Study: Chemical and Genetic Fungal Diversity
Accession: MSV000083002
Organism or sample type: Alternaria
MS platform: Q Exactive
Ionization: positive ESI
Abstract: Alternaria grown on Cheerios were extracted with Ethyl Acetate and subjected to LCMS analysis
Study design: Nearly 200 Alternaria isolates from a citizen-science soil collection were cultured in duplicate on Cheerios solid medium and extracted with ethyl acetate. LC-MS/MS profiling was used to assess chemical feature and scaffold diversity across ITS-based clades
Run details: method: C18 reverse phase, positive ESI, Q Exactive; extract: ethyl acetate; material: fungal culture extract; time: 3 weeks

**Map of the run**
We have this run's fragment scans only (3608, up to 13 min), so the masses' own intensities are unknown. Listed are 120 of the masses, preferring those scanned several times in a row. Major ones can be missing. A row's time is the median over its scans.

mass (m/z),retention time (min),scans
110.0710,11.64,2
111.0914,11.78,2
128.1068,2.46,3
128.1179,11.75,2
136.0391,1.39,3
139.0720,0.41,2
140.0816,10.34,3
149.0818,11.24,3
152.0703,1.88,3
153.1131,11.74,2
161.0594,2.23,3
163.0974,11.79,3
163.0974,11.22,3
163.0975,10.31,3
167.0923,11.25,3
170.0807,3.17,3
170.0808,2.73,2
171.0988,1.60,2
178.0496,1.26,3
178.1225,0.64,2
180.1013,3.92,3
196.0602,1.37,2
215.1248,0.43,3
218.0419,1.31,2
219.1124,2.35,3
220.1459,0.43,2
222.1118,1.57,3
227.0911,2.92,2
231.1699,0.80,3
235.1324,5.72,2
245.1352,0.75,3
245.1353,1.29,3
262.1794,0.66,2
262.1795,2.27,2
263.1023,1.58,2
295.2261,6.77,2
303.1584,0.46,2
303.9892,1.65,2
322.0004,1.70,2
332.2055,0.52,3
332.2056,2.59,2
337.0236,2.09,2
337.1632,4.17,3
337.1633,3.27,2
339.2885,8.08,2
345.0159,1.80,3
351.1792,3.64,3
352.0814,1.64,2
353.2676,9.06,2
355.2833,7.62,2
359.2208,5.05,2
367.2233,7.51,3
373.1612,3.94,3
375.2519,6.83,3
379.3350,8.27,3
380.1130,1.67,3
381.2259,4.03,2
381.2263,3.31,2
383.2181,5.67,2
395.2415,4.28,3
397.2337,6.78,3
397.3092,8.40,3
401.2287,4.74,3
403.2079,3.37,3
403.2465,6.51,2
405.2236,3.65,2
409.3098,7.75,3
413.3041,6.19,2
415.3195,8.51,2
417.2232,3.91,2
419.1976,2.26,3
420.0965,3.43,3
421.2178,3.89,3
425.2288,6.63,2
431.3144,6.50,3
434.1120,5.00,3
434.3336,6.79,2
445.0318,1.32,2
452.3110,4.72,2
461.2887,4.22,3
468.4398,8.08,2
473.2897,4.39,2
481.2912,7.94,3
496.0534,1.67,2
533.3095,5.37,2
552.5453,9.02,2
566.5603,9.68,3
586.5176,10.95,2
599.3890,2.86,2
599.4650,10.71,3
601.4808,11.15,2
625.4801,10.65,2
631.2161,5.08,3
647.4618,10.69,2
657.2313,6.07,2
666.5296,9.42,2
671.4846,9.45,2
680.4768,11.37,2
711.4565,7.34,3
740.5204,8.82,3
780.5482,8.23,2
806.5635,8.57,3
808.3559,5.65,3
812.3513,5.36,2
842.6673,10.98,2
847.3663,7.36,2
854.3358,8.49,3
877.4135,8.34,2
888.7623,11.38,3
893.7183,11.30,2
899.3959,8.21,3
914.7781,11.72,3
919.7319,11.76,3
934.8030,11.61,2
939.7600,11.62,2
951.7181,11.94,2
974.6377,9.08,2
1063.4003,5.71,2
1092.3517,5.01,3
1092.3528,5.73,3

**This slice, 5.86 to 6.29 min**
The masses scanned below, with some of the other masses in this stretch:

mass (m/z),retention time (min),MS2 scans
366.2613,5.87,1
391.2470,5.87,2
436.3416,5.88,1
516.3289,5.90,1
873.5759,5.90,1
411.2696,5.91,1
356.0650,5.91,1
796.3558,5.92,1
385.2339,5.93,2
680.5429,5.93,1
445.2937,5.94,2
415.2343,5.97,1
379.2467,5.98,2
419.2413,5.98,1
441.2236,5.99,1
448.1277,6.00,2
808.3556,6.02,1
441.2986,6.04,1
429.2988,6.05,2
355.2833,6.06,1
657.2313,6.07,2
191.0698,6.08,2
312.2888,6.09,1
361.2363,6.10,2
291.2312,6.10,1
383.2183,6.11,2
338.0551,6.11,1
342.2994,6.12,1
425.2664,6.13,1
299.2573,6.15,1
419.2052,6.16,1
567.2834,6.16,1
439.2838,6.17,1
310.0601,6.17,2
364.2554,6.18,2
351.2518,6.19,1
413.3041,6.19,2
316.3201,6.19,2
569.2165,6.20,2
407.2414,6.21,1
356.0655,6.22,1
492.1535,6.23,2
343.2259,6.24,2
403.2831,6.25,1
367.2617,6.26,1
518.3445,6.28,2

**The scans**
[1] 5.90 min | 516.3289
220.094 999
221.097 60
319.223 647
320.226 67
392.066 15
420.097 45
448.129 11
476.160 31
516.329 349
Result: Ion C28H47NNaO6+, likely [M+Na]+ of C28H47NO6; structure open. Estimated probability 0.81.
Assigned peaks:
516.329 precursor
319.223 C18H32NaO3+
220.094 C10H15NNaO3+

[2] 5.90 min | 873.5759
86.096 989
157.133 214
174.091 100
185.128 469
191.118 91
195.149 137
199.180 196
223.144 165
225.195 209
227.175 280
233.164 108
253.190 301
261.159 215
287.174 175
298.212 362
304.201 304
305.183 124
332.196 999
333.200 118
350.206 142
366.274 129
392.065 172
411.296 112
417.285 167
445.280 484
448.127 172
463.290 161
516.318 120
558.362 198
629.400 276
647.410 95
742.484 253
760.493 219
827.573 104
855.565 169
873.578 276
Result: Precursor loses H2O to 855.565, CH2O2 to 827.573. Small ions: 157.133 C8H17N2O+, 86.096 C5H12N+.

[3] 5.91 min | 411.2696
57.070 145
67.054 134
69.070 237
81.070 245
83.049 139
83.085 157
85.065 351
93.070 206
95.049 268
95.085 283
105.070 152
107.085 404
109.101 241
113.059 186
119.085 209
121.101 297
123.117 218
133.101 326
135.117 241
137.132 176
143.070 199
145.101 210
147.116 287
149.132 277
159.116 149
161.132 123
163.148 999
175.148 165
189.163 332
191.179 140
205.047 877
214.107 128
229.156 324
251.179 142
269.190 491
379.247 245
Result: Small ions: 163.148 C12H19+, 161.132 C12H17+, 159.116 C12H15+, 149.132 C11H17+, 147.116 C11H15+, 145.101 C11H13+, 143.070 C7H11O3+, 137.132 C10H17+, 135.117 C10H15+, 133.101 C10H13+, 123.117 C9H15+, 119.085 C9H11+, 113.059 C6H9O2+, 109.101 C8H13+, 107.085 C8H11+, 105.070 C8H9+, 95.085 C7H11+, 95.049 C6H7O+, 93.070 C7H9+, 85.065 C5H9O+, 83.085 C6H11+, 83.049 C5H7O+, 81.070 C6H9+, 69.070 C5H9+, 67.054 C5H7+, 57.070 C4H9+.

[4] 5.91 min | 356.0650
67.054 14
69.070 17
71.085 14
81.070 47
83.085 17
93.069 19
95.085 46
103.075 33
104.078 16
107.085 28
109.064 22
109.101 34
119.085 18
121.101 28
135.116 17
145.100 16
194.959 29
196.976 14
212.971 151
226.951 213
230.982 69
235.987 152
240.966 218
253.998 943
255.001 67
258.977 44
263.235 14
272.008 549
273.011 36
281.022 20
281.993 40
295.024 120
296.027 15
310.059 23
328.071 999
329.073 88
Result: Tentative formulas, best first: C11H20NO8P2+ 0.16. Precursor loses CO to 328.071.

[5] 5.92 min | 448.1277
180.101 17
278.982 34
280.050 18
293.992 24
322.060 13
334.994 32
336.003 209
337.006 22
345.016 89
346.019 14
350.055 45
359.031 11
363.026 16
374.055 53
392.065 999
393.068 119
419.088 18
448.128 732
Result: Likely metal adduct ion. Estimated probability 0.50.

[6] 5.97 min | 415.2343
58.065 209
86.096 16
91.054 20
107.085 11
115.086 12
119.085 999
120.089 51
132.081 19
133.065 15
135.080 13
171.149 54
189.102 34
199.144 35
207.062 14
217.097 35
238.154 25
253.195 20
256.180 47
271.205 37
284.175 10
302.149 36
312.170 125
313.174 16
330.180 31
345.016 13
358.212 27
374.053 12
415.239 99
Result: Tentatively Tentoxin, CC(C)CC1NC(=O)C(C)N(C)C(=O)CNC(=O)C(=Cc2ccccc2)N(C)C1=O or a related isomer (C22H30N4O4, [M+H]+). Estimated probability 0.65.
Assigned peaks:
312.170 C18H22N3O2+
256.180 C16H22N3+
171.149 C9H19N2O+
119.085 C9H11+
58.065 C3H8N+

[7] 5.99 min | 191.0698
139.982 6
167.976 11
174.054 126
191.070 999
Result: Ion formula C11H11O3+; adduct and structure open. This scan alone may not settle the call.

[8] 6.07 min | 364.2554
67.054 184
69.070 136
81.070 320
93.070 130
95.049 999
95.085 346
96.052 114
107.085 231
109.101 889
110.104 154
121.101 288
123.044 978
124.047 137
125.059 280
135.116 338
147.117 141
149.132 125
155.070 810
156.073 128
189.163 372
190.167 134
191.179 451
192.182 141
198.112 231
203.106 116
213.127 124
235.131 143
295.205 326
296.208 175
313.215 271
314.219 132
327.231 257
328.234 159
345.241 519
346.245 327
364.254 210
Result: Ion C22H35O4+, likely [M+H]+ of C22H34O4; structure open. Estimated probability 0.89. Likely class: Prenol lipids. What was isolated is the M+1 isotope of that ion.

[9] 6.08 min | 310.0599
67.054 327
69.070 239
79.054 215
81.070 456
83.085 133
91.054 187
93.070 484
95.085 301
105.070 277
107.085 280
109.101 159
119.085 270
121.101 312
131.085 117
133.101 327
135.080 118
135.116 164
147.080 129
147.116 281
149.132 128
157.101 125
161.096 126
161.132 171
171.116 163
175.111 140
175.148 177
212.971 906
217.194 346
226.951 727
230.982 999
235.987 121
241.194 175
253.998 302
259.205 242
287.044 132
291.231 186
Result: Likely inorganic or metal-containing ion. This scan alone may not settle the call. Estimated probability 0.78.

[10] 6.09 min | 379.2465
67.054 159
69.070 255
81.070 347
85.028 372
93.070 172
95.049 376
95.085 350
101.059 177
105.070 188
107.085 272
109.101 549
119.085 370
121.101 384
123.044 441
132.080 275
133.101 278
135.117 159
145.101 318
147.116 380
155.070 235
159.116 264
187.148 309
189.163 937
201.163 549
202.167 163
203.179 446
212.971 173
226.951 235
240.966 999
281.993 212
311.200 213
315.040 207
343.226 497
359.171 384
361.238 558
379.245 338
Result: Ion C22H35O5+, likely [M+H]+ of C22H34O5; structure open. Estimated probability 0.94.
Assigned peaks:
379.245 precursor
343.226 C22H31O3+
311.200 C21H27O2+
203.179 C15H23+
201.163 C15H21+
189.163 C14H21+
187.148 C14H19+
159.116 C12H15+
155.070 C8H11O3+
147.116 C11H15+
145.101 C11H13+
135.117 C10H15+
133.101 C10H13+
123.044 C7H7O2+
119.085 C9H11+
109.101 C8H13+
107.085 C8H11+
105.070 C8H9+
101.059 C5H9O2+
95.085 C7H11+
95.049 C6H7O+
93.070 C7H9+
85.028 C4H5O2+
81.070 C6H9+
69.070 C5H9+
67.054 C5H7+

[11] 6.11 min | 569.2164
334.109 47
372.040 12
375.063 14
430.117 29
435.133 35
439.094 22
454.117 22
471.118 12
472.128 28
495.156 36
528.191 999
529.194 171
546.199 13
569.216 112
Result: Tentative composition C31H27FN8NaO+. Another ion of the same compound would help confirm this. Estimated probability 0.67.
Assigned peaks:
569.216 precursor
528.191 C29H24FN7NaO+

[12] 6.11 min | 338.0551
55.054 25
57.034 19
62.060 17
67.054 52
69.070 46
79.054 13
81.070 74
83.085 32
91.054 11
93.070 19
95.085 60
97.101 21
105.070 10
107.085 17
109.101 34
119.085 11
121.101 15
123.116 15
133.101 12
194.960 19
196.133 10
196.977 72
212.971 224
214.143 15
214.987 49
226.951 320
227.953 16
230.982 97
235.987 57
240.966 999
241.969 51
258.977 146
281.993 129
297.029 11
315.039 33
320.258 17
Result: Likely inorganic or metal-containing ion. Estimated probability 0.80.

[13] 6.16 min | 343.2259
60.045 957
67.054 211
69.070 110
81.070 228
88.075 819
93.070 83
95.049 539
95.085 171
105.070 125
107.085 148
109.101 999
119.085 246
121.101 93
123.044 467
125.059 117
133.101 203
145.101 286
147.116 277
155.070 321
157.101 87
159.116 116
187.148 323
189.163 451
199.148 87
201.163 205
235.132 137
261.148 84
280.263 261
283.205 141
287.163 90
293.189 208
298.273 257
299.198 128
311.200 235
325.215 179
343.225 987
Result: Ion formula C22H31O3+; adduct and structure open. Estimated probability 0.98.
Assigned peaks:
343.225 precursor
325.215 C22H29O2+
311.200 C21H27O2+
293.189 C21H25O+
287.163 C18H23O3+
283.205 C20H27O+
261.148 C16H21O3+
235.132 C14H19O3+
201.163 C15H21+
199.148 C15H19+
189.163 C14H21+
187.148 C14H19+
159.116 C12H15+
157.101 C12H13+
155.070 C8H11O3+
147.116 C11H15+
145.101 C11H13+
133.101 C10H13+
125.059 C7H9O2+
123.044 C7H7O2+
119.085 C9H11+
109.101 C8H13+
107.085 C8H11+
105.070 C8H9+
95.085 C7H11+
95.049 C6H7O+
93.070 C7H9+
81.070 C6H9+
69.070 C5H9+
67.054 C5H7+

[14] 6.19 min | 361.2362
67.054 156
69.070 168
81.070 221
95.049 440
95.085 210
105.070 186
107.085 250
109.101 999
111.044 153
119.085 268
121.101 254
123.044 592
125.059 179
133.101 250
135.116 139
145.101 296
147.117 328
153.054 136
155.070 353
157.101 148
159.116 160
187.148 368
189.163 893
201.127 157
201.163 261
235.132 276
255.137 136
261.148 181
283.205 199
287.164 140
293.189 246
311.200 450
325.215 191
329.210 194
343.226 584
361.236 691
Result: Ion formula C22H33O4+; adduct and structure open. Estimated probability 1.00. Likely class: Prenol lipids.
Assigned peaks:
361.236 precursor
343.226 C22H31O3+
329.210 C21H29O3+
325.215 C22H29O2+
311.200 C21H27O2+
293.189 C21H25O+
287.164 C18H23O3+
283.205 C20H27O+
261.148 C16H21O3+
235.132 C14H19O3+
201.163 C15H21+
201.127 C14H17O+
189.163 C14H21+
187.148 C14H19+
159.116 C12H15+
157.101 C12H13+
155.070 C8H11O3+
153.054 C8H9O3+
147.117 C11H15+
145.101 C11H13+
135.116 C10H15+
133.101 C10H13+
125.059 C7H9O2+
123.044 C7H7O2+
119.085 C9H11+
111.044 C6H7O2+
109.101 C8H13+
107.085 C8H11+
105.070 C8H9+
95.085 C7H11+
95.049 C6H7O+
81.070 C6H9+
69.070 C5H9+
67.054 C5H7+

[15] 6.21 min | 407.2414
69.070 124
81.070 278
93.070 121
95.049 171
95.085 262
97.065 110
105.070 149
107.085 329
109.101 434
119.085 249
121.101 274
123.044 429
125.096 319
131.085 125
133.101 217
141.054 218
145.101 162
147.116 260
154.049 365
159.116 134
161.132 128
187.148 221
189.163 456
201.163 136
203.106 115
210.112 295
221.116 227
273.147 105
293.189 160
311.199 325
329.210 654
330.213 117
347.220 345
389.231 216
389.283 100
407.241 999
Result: Ion C23H35O6+, likely [M+H]+ of C23H34O6; structure open. Estimated probability 0.92.
Assigned peaks:
407.241 precursor
389.231 C23H33O5+
347.220 C21H31O4+
329.210 C21H29O3+
311.199 C21H27O2+
293.189 C21H25O+
273.147 C17H21O3+
221.116 C13H17O3+
203.106 C13H15O2+
201.163 C15H21+
189.163 C14H21+
187.148 C14H19+
161.132 C12H17+
159.116 C12H15+
147.116 C11H15+
145.101 C11H13+
141.054 C7H9O3+
133.101 C10H13+
131.085 C10H11+
125.096 C8H13O+
123.044 C7H7O2+
119.085 C9H11+
109.101 C8H13+
107.085 C8H11+
105.070 C8H9+
97.065 C6H9O+
95.085 C7H11+
95.049 C6H7O+
93.070 C7H9+
81.070 C6H9+
69.070 C5H9+

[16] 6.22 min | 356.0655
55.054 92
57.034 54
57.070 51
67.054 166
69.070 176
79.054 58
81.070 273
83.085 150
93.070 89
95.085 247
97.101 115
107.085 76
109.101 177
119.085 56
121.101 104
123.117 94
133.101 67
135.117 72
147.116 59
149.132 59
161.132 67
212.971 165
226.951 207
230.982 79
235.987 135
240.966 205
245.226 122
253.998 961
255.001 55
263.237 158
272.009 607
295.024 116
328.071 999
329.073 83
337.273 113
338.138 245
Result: Precursor loses CO to 328.071. Small ions: 149.132 C11H17+, 147.116 C11H15+, 135.117 C10H15+, 133.101 C10H13+, 123.117 C9H15+, 119.085 C9H11+, 109.101 C8H13+, 107.085 C8H11+, 97.101 C7H13+, 95.085 C7H11+, 93.070 C7H9+, 83.085 C6H11+, 81.070 C6H9+, 79.054 C6H7+, 69.070 C5H9+, 67.054 C5H7+, 57.070 C4H9+, 57.034 C3H5O+, 55.054 C4H7+.

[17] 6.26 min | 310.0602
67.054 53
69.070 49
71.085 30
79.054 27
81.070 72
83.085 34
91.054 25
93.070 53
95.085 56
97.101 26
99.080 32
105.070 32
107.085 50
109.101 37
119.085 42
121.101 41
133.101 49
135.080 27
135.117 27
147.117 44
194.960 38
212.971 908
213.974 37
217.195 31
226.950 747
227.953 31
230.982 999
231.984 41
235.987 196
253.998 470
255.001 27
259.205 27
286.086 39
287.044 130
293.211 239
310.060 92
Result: Likely inorganic or metal-containing ion. Estimated probability 0.80.

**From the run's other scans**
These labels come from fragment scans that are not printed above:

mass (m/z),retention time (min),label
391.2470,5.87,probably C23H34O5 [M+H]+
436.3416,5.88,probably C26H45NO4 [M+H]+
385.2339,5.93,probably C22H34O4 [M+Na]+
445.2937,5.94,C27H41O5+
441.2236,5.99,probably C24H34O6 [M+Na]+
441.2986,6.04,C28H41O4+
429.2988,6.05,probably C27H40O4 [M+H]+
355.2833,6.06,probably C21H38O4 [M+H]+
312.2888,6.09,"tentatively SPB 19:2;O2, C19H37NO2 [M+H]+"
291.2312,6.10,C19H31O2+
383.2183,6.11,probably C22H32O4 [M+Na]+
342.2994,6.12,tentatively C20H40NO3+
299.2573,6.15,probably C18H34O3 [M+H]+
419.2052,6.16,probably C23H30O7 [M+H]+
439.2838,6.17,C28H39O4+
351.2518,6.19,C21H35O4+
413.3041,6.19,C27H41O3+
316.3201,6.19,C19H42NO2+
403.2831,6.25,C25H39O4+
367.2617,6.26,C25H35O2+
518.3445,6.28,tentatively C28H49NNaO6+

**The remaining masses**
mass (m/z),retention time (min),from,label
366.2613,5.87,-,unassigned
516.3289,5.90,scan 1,probably C28H47NO6 [M+Na]+
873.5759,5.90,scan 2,unassigned
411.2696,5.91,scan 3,unassigned
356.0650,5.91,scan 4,unassigned
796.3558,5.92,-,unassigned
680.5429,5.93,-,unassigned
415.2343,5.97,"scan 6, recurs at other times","tentatively Tentoxin or an isomer, C22H30N4O4 [M+H]+ (perhaps background, or a peak's tail)"
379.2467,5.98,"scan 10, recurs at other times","probably C22H34O5 [M+H]+ (perhaps background, or a peak's tail)"
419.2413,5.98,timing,probably [M+H]+ of the molecule that gives 441.2236 (C24H34O6)
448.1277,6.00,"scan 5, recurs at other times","probably a metal adduct ion (perhaps background, or a peak's tail)"
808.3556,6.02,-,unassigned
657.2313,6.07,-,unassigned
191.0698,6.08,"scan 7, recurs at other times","probably C11H11O3+ (perhaps background, or a peak's tail)"
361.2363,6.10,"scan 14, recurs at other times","C22H33O4+ (perhaps background, or a peak's tail)"
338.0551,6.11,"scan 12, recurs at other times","probably an inorganic or metal-containing ion (perhaps background, or a peak's tail)"
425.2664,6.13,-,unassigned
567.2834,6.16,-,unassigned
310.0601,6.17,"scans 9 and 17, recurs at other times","probably an inorganic or metal-containing ion (perhaps background, or a peak's tail)"
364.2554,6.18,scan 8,perhaps an isotope peak of C22H35O4+
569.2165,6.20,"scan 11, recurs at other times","tentatively C31H27FN8NaO+ (perhaps background, or a peak's tail)"
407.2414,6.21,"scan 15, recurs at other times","probably C23H34O6 [M+H]+ (perhaps background, or a peak's tail)"
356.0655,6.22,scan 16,unassigned
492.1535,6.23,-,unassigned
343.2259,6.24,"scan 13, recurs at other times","C22H31O3+ (perhaps background, or a peak's tail)"

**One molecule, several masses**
- At 5.99 min, 2 masses probably come from one molecule, C24H34O6: 441.2236 [M+Na]+ and 419.2413 [M+H]+.